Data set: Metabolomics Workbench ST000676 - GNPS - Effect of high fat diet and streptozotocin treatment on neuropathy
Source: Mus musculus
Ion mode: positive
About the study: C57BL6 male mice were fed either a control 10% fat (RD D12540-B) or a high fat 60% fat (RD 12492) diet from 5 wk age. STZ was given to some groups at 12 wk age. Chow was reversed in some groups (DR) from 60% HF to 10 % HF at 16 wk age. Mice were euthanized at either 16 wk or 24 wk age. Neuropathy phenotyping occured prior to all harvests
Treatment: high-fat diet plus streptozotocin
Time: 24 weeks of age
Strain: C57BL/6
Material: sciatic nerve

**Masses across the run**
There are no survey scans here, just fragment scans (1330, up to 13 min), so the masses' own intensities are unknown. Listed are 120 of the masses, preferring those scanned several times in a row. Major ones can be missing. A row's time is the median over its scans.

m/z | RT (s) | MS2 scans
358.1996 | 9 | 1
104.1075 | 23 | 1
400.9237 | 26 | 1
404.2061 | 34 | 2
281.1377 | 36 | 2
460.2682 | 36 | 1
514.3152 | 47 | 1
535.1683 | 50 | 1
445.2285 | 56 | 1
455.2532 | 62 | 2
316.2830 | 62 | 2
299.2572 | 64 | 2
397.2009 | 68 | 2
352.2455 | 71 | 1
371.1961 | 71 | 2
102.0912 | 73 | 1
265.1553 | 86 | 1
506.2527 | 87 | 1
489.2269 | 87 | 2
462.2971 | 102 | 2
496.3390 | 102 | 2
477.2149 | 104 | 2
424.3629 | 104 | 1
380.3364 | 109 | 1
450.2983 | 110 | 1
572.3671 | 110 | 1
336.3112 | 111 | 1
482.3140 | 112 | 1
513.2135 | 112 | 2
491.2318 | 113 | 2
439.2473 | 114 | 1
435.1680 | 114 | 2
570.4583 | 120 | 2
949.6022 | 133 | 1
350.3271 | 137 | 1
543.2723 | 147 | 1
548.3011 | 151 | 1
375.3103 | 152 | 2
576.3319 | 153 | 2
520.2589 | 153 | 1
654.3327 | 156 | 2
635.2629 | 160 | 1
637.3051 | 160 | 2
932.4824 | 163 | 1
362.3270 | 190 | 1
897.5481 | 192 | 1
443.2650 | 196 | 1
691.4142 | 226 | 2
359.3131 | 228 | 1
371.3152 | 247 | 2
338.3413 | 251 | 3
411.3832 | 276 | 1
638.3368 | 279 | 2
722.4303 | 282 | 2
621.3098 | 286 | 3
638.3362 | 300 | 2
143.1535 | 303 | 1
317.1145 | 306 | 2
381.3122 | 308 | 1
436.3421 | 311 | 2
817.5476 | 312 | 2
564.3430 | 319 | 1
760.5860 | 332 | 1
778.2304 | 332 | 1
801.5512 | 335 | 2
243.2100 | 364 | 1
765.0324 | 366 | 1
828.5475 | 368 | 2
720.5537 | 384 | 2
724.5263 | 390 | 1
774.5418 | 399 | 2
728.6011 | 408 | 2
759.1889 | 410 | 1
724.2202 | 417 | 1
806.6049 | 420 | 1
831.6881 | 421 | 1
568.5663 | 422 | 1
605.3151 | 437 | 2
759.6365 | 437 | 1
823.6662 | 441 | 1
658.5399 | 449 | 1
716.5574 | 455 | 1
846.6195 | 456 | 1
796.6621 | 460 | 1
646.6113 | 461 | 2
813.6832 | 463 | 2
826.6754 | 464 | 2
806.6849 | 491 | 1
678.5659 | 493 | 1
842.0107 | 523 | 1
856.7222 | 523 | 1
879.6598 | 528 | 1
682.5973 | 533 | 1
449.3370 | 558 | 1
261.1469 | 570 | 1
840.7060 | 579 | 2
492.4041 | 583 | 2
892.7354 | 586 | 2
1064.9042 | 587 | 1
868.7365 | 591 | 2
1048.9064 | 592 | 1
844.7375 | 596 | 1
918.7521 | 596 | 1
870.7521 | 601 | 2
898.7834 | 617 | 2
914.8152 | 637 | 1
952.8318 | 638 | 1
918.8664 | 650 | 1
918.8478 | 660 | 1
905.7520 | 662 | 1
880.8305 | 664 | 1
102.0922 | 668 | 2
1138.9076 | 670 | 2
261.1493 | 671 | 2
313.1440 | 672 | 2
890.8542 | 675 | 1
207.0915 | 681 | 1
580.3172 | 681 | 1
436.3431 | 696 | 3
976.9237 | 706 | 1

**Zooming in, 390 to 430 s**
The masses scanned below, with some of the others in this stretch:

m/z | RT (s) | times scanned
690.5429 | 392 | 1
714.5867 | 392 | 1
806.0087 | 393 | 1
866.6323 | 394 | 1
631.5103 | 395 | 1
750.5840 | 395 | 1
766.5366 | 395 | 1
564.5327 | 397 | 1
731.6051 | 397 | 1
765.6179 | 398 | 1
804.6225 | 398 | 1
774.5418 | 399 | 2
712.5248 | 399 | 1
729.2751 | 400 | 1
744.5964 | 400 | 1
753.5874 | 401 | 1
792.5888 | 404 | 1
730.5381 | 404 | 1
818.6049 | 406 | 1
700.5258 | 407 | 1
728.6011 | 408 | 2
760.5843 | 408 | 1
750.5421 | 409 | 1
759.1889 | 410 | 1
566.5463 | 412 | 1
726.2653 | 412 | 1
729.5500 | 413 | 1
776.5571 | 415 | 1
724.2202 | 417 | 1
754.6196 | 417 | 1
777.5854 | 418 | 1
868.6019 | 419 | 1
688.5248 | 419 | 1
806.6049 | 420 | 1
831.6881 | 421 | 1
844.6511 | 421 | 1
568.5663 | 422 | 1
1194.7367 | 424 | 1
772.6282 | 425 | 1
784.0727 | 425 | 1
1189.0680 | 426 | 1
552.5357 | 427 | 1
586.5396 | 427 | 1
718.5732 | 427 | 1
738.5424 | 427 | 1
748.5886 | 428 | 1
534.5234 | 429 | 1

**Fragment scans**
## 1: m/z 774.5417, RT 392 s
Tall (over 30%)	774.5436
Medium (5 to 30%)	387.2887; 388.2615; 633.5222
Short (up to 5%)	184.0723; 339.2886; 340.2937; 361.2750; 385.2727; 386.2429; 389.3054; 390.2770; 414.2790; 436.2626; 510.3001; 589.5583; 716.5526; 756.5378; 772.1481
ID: Composition C45H77NO7P+; not identified further. Estimated probability 0.99. Likely class: Glycerophospholipids.
Peaks: 184.0723 C5H15NO4P+ | 339.2886 C21H39O3+ | 361.2750 C23H37O3+ | 387.2887 C25H39O3+ | 389.3054 C25H41O3+ | 414.2790 C29H36NO+ | 510.3001 C27H45NO6P+ | 589.5583 C42H71N+• | 633.5222 C43H69O3+ (C2H8NO4P lost) | 774.5436 precursor

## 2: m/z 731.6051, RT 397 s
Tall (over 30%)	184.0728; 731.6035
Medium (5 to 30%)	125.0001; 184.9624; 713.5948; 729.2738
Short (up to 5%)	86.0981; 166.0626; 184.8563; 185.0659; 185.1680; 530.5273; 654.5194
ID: sphingomyelin; SM 36:1;O2; C41H83N2O6P; [M+H]+. Only the total of carbons and double bonds is known.
Peaks: 125.0001 C2H6O4P+ | 184.0728 C5H15NO4P+ | 713.5948 C41H82N2O5P+ (H2O lost) | 731.6035 precursor

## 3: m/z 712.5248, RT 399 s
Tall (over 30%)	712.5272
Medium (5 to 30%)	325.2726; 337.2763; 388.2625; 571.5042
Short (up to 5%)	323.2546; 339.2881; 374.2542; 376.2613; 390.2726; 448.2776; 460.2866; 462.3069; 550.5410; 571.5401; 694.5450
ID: C40H75NO7P+; most likely C40H74NO7P as [M+H]+. No structure assigned. Estimated probability 0.97. Likely class: Glycerophospholipids.
Peaks: 325.2726 C20H37O3+ | 337.2763 C24H35N+• | 339.2881 C21H39O3+ | 712.5272 precursor

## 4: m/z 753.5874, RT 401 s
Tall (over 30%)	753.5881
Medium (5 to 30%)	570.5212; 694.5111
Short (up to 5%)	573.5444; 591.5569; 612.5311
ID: Comes out with scan 2, and together they fit one molecule, C41H83N2O6P, as [M+H]+ there and [M+Na]+ here. [M+Na]+ of SM 36:1;O2, C41H83N2O6P. Estimated probability 0.95.
Peaks: 694.5111 C38H74NNaO6P+ (C3H9N lost) | 753.5881 precursor

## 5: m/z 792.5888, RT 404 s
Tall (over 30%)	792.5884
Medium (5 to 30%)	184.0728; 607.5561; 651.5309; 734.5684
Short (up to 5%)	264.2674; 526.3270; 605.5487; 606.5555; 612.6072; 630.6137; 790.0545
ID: Level 3: PC O-38:6 | C46H82NO7P | [M+H]+.
Peaks: 184.0728 C5H15NO4P+ | 264.2674 C18H34N+ | 605.5487 C39H73O4+ (C7H10NO3P lost) | 606.5555 C35H77NO4P+ (C11H6O3 lost) | 612.6072 C42H78NO+ (C4H5O6P lost) | 792.5884 precursor

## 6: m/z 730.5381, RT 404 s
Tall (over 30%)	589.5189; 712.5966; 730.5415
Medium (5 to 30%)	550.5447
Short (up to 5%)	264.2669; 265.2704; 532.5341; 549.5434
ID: Lipid: PE 35:2 (C40H76NO8P, [M+H]+). Sum composition; the individual chains are not resolved.
Peaks: 589.5189 C38H69O4+ (C2H8NO4P lost) | 730.5415 precursor

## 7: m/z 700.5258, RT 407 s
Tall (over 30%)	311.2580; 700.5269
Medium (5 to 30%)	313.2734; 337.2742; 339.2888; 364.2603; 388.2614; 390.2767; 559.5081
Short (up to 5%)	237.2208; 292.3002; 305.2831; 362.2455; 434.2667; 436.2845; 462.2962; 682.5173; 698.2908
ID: C39H75NO7P+; most likely C39H74NO7P as [M+H]+. No structure assigned. Estimated probability 0.92. Likely class: Glycerophospholipids.
Peaks: 311.2580 C19H35O3+ | 313.2734 C19H37O3+ | 337.2742 C21H37O3+ | 339.2888 C21H39O3+ | 364.2603 C18H39NO4P+ | 388.2614 C20H39NO4P+ | 390.2767 C20H41NO4P+ | 434.2667 C21H41NO6P+ | 559.5081 C37H67O3+ (C2H8NO4P lost) | 682.5173 C39H73NO6P+ (H2O lost) | 700.5269 precursor

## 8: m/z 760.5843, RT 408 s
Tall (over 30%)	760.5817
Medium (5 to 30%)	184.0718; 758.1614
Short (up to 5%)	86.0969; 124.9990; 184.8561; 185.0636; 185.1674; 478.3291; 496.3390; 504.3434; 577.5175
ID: PC 34:1, C42H82NO8P, [M+H]+; phosphatidylcholine by its class-specific fragments.
Peaks: 86.0969 C5H12N+ | 124.9990 C2H6O4P+ | 478.3291 C24H49NO6P+ | 496.3390 C24H51NO7P+ | 504.3434 C26H51NO6P+ | 577.5175 C37H69O4+ (C5H14NO4P lost) | 760.5817 precursor

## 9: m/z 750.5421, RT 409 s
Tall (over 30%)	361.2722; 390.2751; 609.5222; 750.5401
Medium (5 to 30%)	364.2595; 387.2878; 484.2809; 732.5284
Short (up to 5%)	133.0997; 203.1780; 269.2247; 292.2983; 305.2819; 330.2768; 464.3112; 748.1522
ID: C43H77NO7P+; most likely C43H76NO7P as [M+H]+. No structure assigned. Estimated probability 0.99. Likely class: Glycerophospholipids.
Peaks: 269.2247 C20H29+ | 292.2983 C20H38N+ | 361.2722 C23H37O3+ | 364.2595 C18H39NO4P+ | 387.2878 C25H39O3+ | 390.2751 C20H41NO4P+ | 464.3112 C23H47NO6P+ | 484.2809 C25H43NO6P+ | 732.5284 C43H75NO6P+ (H2O lost) | 750.5401 precursor

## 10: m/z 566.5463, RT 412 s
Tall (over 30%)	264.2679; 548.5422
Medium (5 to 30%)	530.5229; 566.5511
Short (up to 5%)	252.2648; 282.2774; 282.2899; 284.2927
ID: C36H72NO3+; most likely C36H71NO3 as [M+H]+. No structure assigned. Estimated probability 1.00. Likely class: Sphingolipids.
Peaks: 264.2679 C18H34N+ | 548.5422 C36H70NO2+ (H2O lost) | 566.5511 precursor

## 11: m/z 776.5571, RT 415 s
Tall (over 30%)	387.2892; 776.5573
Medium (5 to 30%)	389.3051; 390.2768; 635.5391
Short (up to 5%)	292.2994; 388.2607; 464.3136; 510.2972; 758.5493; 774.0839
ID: C45H79NO7P+; most likely C45H78NO7P as [M+H]+. No structure assigned. Estimated probability 0.99. Likely class: Glycerophospholipids.
Peaks: 387.2892 C25H39O3+ | 388.2607 C20H39NO4P+ | 389.3051 C25H41O3+ | 510.2972 C27H45NO6P+ | 635.5391 C43H71O3+ (C2H8NO4P lost) | 758.5493 C45H77NO6P+ (H2O lost) | 776.5573 precursor

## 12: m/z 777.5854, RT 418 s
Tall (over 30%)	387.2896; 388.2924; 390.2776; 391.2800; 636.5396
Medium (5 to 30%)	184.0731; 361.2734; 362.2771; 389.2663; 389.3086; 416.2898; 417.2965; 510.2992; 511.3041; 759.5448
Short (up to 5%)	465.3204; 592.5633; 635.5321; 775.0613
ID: Tentative composition C44H82NaO9+. This ion alone may not settle the call. Estimated probability 0.88.
Peaks: 361.2734 C23H37O3+ | 387.2896 C25H39O3+ | 390.2776 C24H38O4+• | 391.2800 C22H40NaO4+ | 417.2965 C24H42NaO4+

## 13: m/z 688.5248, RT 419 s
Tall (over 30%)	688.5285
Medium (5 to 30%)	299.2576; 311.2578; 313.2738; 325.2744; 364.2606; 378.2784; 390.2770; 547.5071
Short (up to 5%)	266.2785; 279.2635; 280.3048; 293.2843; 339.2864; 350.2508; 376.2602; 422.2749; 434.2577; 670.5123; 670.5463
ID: C38H75NO7P+; most likely C38H74NO7P as [M+H]+. No structure assigned. Estimated probability 1.00. Likely class: Glycerophospholipids.
Peaks: 299.2576 C18H35O3+ | 311.2578 C19H35O3+ | 313.2738 C19H37O3+ | 325.2744 C20H37O3+ | 364.2606 C18H39NO4P+ | 376.2602 C19H39NO4P+ | 390.2770 C20H41NO4P+ | 547.5071 C36H67O3+ (C2H8NO4P lost) | 688.5285 precursor

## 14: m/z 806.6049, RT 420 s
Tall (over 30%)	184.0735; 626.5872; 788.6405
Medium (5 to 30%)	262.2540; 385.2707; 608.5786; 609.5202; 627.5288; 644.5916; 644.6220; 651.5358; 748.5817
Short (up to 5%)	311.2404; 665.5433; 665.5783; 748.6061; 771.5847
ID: The ion is best explained as C47H85NO7P+.
Peaks: 184.0735 C5H15NO4P+ | 262.2540 C18H32N+ | 385.2707 C18H42O6P+ | 608.5786 C42H74NO+ (C5H11O6P lost) | 626.5872 C42H76NO2+ (C5H9O5P lost) | 651.5358 C43H71O4+

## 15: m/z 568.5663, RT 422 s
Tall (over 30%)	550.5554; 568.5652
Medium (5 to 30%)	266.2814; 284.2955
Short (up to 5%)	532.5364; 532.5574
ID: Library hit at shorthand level: Cer 36:0;O2 | C36H73NO3 | [M+H]+. (ceramide).
Peaks: 284.2955 C18H38NO+ | 550.5554 C36H72NO2+ (H2O lost) | 568.5652 precursor

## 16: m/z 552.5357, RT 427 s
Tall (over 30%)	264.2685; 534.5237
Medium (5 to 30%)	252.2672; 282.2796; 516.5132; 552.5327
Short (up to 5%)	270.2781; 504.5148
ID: ceramide; Cer 18:1;O2/17:0; C35H69NO3; [M+H]+.
Peaks: 252.2672 C17H34N+ | 264.2685 C18H34N+ | 282.2796 C18H36NO+ | 504.5148 C34H66NO+ (CH4O2 lost) | 516.5132 C35H66NO+ (2 H2O lost) | 534.5237 C35H68NO2+ (H2O lost) | 552.5327 precursor

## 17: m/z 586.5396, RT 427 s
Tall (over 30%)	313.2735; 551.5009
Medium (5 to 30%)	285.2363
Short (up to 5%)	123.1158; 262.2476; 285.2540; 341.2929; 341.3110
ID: Lipid: DG 16:0_16:0 (C35H68O5, [M+NH4]+).
Peaks: 313.2735 C19H37O3+ | 551.5009 C35H67O4+ (H2O + NH3 lost)

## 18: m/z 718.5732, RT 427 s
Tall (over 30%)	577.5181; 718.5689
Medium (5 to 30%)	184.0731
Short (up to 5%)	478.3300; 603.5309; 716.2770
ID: [M+H]+ of PC O-32:1, C40H80NO7P (rule-based lipid annotation).
Peaks: 184.0731 C5H15NO4P+ | 577.5181 C37H69O4+ | 718.5689 precursor

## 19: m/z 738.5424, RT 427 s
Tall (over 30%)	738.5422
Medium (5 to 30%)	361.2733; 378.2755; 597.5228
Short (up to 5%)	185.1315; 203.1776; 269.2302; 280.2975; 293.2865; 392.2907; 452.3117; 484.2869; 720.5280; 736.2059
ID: C42H77NO7P+; most likely C42H76NO7P as [M+H]+. No structure assigned. Estimated probability 0.99. Likely class: Glycerophospholipids.
Peaks: 361.2733 C23H37O3+ | 378.2755 C19H41NO4P+ | 597.5228 C40H69O3+ (C2H8NO4P lost) | 720.5280 C42H75NO6P+ (H2O lost) | 738.5422 precursor

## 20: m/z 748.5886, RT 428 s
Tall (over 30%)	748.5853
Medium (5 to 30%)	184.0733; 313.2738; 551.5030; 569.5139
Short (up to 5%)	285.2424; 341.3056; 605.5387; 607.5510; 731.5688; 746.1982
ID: monogalactosyldiacylglycerol; MGDG 16:0_16:0; C41H78O10; [M+NH4]+. Branching and the place of the chain on the backbone are not determined.
Peaks: 285.2424 C17H33O3+ | 313.2738 C19H37O3+ | 341.3056 C21H41O3+ | 551.5030 C35H67O4+ (C6H15NO6 lost) | 569.5139 C35H69O5+ (C6H13NO5 lost) | 748.5853 precursor

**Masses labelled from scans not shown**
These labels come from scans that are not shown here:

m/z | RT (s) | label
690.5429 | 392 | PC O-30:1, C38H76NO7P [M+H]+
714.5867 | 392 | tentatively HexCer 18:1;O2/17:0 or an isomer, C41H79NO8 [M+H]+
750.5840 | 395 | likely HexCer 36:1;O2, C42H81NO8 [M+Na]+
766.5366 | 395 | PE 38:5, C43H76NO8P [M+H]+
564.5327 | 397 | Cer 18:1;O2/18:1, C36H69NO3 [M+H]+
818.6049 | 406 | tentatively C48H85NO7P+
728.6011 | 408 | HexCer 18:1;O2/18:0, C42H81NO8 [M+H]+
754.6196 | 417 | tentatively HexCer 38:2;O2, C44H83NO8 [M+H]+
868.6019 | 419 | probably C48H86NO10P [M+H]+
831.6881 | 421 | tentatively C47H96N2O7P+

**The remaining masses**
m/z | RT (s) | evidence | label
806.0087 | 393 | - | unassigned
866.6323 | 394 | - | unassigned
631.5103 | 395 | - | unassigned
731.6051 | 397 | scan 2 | SM 36:1;O2, C41H83N2O6P [M+H]+
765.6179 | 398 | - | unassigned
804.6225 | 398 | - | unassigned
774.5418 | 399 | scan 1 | C45H77NO7P+
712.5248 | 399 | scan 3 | probably C40H74NO7P [M+H]+
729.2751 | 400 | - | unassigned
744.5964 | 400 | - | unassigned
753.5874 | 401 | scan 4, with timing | probably [M+Na]+ of the molecule that gives 731.6051 (SM 36:1;O2)
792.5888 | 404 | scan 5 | PC O-38:6, C46H82NO7P [M+H]+
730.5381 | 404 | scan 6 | PE 35:2, C40H76NO8P [M+H]+
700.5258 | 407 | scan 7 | probably C39H74NO7P [M+H]+
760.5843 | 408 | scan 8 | PC 34:1, C42H82NO8P [M+H]+
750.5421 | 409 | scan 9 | probably C43H76NO7P [M+H]+
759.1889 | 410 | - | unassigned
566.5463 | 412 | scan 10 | probably C36H71NO3 [M+H]+
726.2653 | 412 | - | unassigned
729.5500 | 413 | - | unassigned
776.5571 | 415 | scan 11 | probably C45H78NO7P [M+H]+
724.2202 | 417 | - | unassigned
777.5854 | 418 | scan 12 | tentatively C44H82NaO9+
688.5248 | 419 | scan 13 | probably C38H74NO7P [M+H]+
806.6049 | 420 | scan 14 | C47H85NO7P+
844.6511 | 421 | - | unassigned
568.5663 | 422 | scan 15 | putatively Cer 36:0;O2, C36H73NO3 [M+H]+
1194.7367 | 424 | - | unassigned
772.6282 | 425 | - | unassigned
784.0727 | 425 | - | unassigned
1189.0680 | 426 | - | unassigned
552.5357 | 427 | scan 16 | Cer 18:1;O2/17:0, C35H69NO3 [M+H]+
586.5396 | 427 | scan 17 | DG 16:0_16:0, C35H68O5 [M+NH4]+
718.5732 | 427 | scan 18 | PC O-32:1, C40H80NO7P [M+H]+
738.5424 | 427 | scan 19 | probably C42H76NO7P [M+H]+
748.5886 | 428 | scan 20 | MGDG 16:0_16:0, C41H78O10 [M+NH4]+
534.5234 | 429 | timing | probably [M+H-H2O]+ of the molecule that gives 552.5357 (Cer 18:1;O2/17:0)

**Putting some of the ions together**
- At 397 s, 2 masses probably come from one molecule, SM 36:1;O2 (C41H83N2O6P): 731.6051 [M+H]+ and 753.5874 [M+Na]+.
- At 427 s, 2 masses probably come from one molecule, Cer 18:1;O2/17:0 (C35H69NO3): 552.5357 [M+H]+ and 534.5234 [M+H-H2O]+.